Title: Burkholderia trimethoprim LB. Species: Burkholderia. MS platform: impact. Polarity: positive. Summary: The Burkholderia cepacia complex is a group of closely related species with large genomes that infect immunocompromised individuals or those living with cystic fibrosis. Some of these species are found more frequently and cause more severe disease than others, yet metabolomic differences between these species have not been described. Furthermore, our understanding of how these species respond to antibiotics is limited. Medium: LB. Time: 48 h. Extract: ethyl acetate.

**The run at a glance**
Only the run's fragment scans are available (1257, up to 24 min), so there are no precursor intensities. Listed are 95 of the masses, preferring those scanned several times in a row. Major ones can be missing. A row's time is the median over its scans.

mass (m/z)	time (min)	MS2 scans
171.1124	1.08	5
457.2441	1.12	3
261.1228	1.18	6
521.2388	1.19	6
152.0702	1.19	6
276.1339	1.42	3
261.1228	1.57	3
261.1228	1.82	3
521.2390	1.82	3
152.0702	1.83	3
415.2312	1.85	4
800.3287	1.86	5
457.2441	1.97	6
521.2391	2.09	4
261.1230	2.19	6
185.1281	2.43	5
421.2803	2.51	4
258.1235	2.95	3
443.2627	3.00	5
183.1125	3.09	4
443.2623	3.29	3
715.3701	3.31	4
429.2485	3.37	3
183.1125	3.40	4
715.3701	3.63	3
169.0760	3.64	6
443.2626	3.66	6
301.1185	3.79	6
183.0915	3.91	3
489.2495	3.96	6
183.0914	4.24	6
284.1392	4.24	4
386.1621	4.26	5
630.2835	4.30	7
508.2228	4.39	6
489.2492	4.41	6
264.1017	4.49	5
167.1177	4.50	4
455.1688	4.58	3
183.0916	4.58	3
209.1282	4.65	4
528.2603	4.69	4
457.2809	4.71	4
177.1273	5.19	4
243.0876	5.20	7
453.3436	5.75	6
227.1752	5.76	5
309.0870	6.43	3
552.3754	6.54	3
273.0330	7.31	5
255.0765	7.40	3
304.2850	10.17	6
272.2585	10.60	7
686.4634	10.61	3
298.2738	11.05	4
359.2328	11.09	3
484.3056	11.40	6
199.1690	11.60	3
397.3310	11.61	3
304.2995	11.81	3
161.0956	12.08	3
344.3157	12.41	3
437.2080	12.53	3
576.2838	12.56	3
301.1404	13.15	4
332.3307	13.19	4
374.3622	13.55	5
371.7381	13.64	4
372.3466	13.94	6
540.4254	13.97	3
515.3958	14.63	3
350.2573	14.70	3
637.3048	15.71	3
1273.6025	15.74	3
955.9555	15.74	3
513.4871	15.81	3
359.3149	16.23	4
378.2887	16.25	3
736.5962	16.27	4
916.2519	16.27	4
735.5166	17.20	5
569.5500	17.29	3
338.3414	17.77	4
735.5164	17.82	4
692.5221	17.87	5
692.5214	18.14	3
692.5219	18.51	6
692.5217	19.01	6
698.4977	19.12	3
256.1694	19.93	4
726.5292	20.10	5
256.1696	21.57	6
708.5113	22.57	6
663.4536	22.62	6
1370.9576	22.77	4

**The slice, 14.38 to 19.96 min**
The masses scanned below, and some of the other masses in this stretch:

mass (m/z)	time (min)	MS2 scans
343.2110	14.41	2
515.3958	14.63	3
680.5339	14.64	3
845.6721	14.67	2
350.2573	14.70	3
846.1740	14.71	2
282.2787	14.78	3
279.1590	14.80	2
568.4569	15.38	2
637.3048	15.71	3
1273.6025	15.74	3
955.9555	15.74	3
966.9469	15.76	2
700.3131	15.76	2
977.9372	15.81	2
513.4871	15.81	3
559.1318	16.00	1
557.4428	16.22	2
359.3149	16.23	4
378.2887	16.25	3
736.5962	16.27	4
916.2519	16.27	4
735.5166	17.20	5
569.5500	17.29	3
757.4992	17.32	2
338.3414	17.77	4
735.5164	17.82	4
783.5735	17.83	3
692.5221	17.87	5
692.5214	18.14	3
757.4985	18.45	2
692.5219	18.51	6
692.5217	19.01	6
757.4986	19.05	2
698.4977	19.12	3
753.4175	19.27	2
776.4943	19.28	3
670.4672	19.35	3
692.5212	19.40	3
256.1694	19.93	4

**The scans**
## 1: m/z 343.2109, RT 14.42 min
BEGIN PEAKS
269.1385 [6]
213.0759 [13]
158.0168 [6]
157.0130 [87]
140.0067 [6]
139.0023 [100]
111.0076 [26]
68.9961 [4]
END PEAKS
[M+H]+ of C18H30O6; a weak lead is tributyl (Z)-prop-1-ene-1,2,3-tricarboxylate, CCCCOC(=O)C=C(CC(=O)OCCCC)C(=O)OCCCC or something close to it. Likely class: Carboxylic acids and derivatives.
Assigned peaks: 68.9961 = C3HO2+; 111.0076 = C5H3O3+; 157.0130 = C6H5O5+; 213.0759 = C10H13O5+; 269.1385 = C14H21O5+

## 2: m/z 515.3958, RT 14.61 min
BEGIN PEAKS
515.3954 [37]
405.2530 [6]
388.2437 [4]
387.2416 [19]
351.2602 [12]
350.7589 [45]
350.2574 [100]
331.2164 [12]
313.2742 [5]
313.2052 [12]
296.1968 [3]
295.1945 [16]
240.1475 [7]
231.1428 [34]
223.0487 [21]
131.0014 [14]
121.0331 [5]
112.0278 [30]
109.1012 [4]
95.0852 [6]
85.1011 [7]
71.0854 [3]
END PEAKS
Fragments with one fitting formula: 95.0852 C7H11+, 85.1011 C6H13+. No confident formula. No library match.

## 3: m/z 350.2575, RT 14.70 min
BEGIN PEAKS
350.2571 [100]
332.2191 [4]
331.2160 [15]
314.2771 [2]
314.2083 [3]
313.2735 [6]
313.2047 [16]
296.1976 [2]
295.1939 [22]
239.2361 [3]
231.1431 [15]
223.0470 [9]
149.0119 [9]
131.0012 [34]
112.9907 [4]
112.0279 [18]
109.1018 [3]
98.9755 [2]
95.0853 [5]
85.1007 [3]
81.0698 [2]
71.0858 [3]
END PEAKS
Fragments with one fitting formula: 95.0853 C7H11+, 85.1007 C6H13+, 81.0698 C6H9+, 71.0858 C5H11+. No confident formula. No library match.

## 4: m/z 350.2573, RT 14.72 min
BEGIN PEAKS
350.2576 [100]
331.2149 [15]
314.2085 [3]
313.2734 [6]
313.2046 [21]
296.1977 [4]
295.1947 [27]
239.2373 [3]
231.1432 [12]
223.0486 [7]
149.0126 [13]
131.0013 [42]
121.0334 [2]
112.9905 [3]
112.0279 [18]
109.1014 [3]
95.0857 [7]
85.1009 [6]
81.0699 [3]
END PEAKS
Fragments with one fitting formula: 109.1014 C8H13+, 95.0857 C7H11+, 85.1009 C6H13+, 81.0699 C6H9+. No confident formula. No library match.

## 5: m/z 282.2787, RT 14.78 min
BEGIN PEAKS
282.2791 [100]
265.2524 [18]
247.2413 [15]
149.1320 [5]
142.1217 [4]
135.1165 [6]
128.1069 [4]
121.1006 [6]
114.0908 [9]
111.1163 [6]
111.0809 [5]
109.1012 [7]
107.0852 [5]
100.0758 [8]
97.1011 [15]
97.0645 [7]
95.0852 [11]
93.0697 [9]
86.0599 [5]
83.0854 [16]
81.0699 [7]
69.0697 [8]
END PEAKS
A weak lead: FA 18:1 amide, C18H35NO, [M+H]+.
Assigned peaks: 69.0697 = C5H9+; 81.0699 = C6H9+; 83.0854 = C6H11+; 86.0599 = C4H8NO+; 93.0697 = C7H9+; 95.0852 = C7H11+; 97.0645 = C6H9O+; 97.1011 = C7H13+; 100.0758 = C5H10NO+; 107.0852 = C8H11+; 109.1012 = C8H13+; 111.0809 = C7H11O+; 111.1163 = C8H15+; 114.0908 = C6H12NO+; 121.1006 = C9H13+; 128.1069 = C7H14NO+; 135.1165 = C10H15+; 142.1217 = C8H16NO+; 149.1320 = C11H17+; 247.2413 = C18H31+; 265.2524 = C18H33O+; 282.2791 = C18H36NO+ (precursor)

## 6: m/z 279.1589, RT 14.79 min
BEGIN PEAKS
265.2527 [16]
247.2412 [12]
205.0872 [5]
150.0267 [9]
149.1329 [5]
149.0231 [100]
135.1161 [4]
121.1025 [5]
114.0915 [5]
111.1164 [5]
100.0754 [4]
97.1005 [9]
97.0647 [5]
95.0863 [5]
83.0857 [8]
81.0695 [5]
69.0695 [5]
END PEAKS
[M+H]+ of C16H22O4; a weak lead is Dibutyl phthalate, CCCCOC(=O)c1ccccc1C(=O)OCCCC or something close to it. Likely class: Benzene and substituted derivatives.
Assigned peaks: 69.0695 = C5H9+; 81.0695 = C6H9+; 83.0857 = C6H11+; 95.0863 = C7H11+; 97.0647 = C6H9O+; 97.1005 = C7H13+; 111.1164 = C8H15+; 135.1161 = C10H15+; 149.0231 = C8H5O3+; 149.1329 = C11H17+
Candidates for C16H22O4 [M+H]+, with the chance of each: Dibutyl phthalate, CCCCOC(=O)c1ccccc1C(=O)OCCCC 23%; none of these 77%

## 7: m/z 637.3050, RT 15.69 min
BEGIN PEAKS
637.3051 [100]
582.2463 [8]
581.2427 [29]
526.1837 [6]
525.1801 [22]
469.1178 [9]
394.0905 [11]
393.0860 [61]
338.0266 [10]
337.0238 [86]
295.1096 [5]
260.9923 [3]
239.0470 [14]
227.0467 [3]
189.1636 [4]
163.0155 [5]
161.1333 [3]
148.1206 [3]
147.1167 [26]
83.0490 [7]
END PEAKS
Best ion formula, uncertain: C33H51O8P2+.
Assigned peaks: 83.0490 = C5H7O+; 147.1167 = C11H15+; 163.0155 = C5H8O4P+; 189.1636 = C14H21+; 239.0470 = C11H12O4P+; 295.1096 = C15H20O4P+; 337.0238 = C11H15O8P2+; 393.0860 = C15H23O8P2+; 469.1178 = C21H27O8P2+; 525.1801 = C25H35O8P2+; 581.2427 = C29H43O8P2+; 637.3051 = C33H51O8P2+ (precursor)
Candidates for C33H50O8P2 [M+H]+, with the chance of each: CC(C)(C)c1ccc(OP2(=O)OCC3(CO2)COP(=O)(Oc2ccc(C(C)(C)C)cc2C(C)(C)C)OC3)c(C(C)(C)C)c1 47%; none of these 53%

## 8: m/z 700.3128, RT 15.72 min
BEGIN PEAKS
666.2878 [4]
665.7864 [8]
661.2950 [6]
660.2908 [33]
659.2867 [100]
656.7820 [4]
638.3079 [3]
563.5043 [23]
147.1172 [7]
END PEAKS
Fragments with one fitting formula: 147.1172 C11H15+. Tentative formulas, best first: C40H46NO10+ 0.14. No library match.

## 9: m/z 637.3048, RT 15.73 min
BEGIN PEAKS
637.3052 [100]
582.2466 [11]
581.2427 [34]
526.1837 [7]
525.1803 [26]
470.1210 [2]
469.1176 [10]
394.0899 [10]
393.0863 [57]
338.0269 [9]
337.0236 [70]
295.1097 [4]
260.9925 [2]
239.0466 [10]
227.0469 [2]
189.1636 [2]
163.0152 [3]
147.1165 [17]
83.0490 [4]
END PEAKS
Best ion formula, uncertain: C33H51O8P2+.
Assigned peaks: 83.0490 = C5H7O+; 147.1165 = C11H15+; 163.0152 = C5H8O4P+; 239.0466 = C11H12O4P+; 295.1097 = C15H20O4P+; 337.0236 = C11H15O8P2+; 393.0863 = C15H23O8P2+; 469.1176 = C21H27O8P2+; 525.1803 = C25H35O8P2+; 581.2427 = C29H43O8P2+; 637.3052 = C33H51O8P2+ (precursor)
Candidates for C33H50O8P2 [M+H]+, with the chance of each: CC(C)(C)c1ccc(OP2(=O)OCC3(CO2)COP(=O)(Oc2ccc(C(C)(C)C)cc2C(C)(C)C)OC3)c(C(C)(C)C)c1 47%; none of these 53%

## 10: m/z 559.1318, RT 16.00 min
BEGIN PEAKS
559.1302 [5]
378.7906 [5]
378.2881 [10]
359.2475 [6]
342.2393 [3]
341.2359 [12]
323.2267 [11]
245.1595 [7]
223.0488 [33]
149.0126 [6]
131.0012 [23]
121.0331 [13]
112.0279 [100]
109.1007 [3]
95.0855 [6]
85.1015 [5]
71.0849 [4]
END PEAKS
Fragments with one fitting formula: 95.0855 C7H11+, 85.1015 C6H13+. No confident formula. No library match.

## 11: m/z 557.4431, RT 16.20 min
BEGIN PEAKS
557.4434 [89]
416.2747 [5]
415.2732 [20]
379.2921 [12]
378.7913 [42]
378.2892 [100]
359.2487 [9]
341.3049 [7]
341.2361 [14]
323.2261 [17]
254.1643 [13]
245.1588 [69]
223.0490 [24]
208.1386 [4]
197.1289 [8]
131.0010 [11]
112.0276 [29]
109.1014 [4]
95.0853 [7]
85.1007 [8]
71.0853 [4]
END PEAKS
Fragments with one fitting formula: 95.0853 C7H11+, 85.1007 C6H13+. No confident formula. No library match.

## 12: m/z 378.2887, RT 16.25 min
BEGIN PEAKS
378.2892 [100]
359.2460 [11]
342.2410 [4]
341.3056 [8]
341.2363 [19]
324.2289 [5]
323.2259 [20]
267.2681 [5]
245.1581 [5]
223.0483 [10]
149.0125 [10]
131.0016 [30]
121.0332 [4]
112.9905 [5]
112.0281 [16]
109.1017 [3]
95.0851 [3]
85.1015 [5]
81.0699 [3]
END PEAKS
Fragments with one fitting formula: 109.1017 C8H13+, 95.0851 C7H11+, 85.1015 C6H13+, 81.0699 C6H9+. No confident formula. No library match.

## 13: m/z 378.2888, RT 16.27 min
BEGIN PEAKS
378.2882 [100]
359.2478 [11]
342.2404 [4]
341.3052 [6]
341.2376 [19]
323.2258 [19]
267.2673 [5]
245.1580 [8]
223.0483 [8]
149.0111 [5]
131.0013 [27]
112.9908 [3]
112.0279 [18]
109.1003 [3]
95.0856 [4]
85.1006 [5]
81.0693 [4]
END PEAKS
Fragments with one fitting formula: 95.0856 C7H11+, 85.1006 C6H13+, 81.0693 C6H9+. No confident formula. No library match.

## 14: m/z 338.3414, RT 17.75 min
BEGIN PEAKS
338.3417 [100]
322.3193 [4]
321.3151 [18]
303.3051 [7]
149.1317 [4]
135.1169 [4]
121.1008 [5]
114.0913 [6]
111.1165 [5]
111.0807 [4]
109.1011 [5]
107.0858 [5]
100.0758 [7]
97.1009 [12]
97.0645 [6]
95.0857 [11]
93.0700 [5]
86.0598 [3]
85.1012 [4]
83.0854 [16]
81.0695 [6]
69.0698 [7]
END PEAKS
Ion C22H44NO+, likely [M+H]+ of C22H43NO; structure open. Likely class: Fatty Acyls.
Assigned peaks: 69.0698 = C5H9+; 81.0695 = C6H9+; 83.0854 = C6H11+; 85.1012 = C6H13+; 86.0598 = C4H8NO+; 93.0700 = C7H9+; 95.0857 = C7H11+; 97.0645 = C6H9O+; 97.1009 = C7H13+; 100.0758 = C5H10NO+; 107.0858 = C8H11+; 109.1011 = C8H13+; 111.0807 = C7H11O+; 111.1165 = C8H15+; 114.0913 = C6H12NO+; 121.1008 = C9H13+; 135.1169 = C10H15+; 149.1317 = C11H17+; 303.3051 = C22H39+; 321.3151 = C22H41O+; 338.3417 = C22H44NO+ (precursor)

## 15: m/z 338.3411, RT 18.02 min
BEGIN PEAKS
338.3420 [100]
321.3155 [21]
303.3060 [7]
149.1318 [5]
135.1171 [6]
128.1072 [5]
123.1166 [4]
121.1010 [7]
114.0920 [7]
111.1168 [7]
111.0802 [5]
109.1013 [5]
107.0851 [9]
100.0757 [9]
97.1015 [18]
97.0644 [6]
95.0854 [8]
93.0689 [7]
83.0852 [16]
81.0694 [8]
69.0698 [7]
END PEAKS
A weak lead: FA 22:1 amide, C22H43NO, [M+H]+.
Assigned peaks: 69.0698 = C5H9+; 81.0694 = C6H9+; 83.0852 = C6H11+; 93.0689 = C7H9+; 95.0854 = C7H11+; 97.0644 = C6H9O+; 97.1015 = C7H13+; 100.0757 = C5H10NO+; 107.0851 = C8H11+; 109.1013 = C8H13+; 111.0802 = C7H11O+; 111.1168 = C8H15+; 114.0920 = C6H12NO+; 121.1010 = C9H13+; 123.1166 = C9H15+; 128.1072 = C7H14NO+; 135.1171 = C10H15+; 149.1318 = C11H17+; 321.3155 = C22H41O+; 338.3420 = C22H44NO+ (precursor)

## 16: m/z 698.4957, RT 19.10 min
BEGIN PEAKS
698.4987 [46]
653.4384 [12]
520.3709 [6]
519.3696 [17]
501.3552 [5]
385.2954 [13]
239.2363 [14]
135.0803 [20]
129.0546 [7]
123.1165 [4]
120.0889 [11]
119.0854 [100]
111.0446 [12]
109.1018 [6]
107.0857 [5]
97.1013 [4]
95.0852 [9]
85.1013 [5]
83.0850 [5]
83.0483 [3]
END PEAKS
Precursor loses C2H7N to 653.4384. Fragments with one fitting formula: 135.0803 C9H11O+, 129.0546 C6H9O3+, 119.0854 C9H11+, 111.0446 C6H7O2+, 95.0852 C7H11+, 85.1013 C6H13+, 83.0850 C6H11+. No confident formula. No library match.

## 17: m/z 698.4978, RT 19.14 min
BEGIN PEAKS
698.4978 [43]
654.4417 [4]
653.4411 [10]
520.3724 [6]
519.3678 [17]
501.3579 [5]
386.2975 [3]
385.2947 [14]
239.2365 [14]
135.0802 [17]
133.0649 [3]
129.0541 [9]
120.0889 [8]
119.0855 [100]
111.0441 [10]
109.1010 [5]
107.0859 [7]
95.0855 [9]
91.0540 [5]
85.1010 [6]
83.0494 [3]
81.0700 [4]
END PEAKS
Tentative formulas, best first: C42H68NO7+ 0.66. Top candidate: [M+H]+ of C42H67NO7. If C42H68NO7+: assigned ions: 653.4411 C40H61O7+, 519.3678 C31H51O6+, 501.3579 C31H49O5+, 385.2947 C22H41O5+, 239.2365 C16H31O+, 135.0802 C9H11O+, 129.0541 C6H9O3+, 119.0855 C9H11+, 111.0441 C6H7O2+, 109.1010 C8H13+, 107.0859 C8H11+, 95.0855 C7H11+, 91.0540 C7H7+, 85.1010 C6H13+. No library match.

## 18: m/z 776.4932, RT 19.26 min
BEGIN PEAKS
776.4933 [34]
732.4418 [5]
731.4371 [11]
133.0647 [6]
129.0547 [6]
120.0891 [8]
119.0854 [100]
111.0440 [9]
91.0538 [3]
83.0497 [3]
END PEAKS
Precursor loses C2H7N to 731.4371. Fragments with one fitting formula: 129.0547 C6H9O3+, 119.0854 C9H11+, 111.0440 C6H7O2+. No confident formula. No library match.

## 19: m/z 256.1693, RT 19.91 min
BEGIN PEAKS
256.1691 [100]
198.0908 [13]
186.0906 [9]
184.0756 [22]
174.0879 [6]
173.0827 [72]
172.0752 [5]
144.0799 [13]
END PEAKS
Tentative formulas, best first: C17H22NO+ 0.96. Top candidate: [M+H]+ of C17H21NO. If C17H22NO+: assigned ions: 198.0908 C13H12NO+, 186.0906 C12H12NO+, 184.0756 C12H10NO+, 172.0752 C11H10NO+, 144.0799 C10H10N+. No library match.

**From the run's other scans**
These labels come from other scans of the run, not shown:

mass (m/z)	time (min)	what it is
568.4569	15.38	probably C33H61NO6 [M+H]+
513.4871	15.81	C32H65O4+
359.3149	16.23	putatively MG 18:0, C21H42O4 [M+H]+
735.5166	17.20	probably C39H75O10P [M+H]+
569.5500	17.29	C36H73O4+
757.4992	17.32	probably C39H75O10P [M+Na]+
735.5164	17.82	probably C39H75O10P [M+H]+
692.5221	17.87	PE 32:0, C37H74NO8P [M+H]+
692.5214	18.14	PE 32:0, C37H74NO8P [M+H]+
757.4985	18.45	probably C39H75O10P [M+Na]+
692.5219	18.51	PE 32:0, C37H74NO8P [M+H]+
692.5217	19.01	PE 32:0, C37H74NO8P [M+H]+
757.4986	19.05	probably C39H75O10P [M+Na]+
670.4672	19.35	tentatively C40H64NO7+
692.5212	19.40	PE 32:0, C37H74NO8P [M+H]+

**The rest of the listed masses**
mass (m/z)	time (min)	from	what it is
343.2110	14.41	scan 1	tentatively tributyl (Z)-prop-1-ene-1,2,3-tricarboxylate or an isomer, C18H30O6 [M+H]+, usually a lab contaminant
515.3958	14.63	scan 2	unlabelled
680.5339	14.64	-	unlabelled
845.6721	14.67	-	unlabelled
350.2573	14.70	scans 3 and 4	unlabelled
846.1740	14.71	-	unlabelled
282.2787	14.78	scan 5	tentatively FA 18:1 amide, C18H35NO [M+H]+, usually a lab contaminant
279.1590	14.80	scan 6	tentatively Dibutyl phthalate or an isomer, C16H22O4 [M+H]+, usually a lab contaminant
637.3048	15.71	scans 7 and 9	tentatively C33H51O8P2+
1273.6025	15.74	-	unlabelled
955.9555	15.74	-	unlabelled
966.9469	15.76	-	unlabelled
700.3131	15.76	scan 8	unlabelled
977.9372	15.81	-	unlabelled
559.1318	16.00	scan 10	unlabelled
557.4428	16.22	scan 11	unlabelled
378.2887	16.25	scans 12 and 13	unlabelled
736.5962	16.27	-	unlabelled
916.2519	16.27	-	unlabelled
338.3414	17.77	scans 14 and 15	tentatively FA 22:1 amide, C22H43NO [M+H]+, usually a lab contaminant
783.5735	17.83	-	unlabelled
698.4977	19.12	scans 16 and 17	unlabelled
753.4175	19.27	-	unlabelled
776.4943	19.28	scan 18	unlabelled
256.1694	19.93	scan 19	unlabelled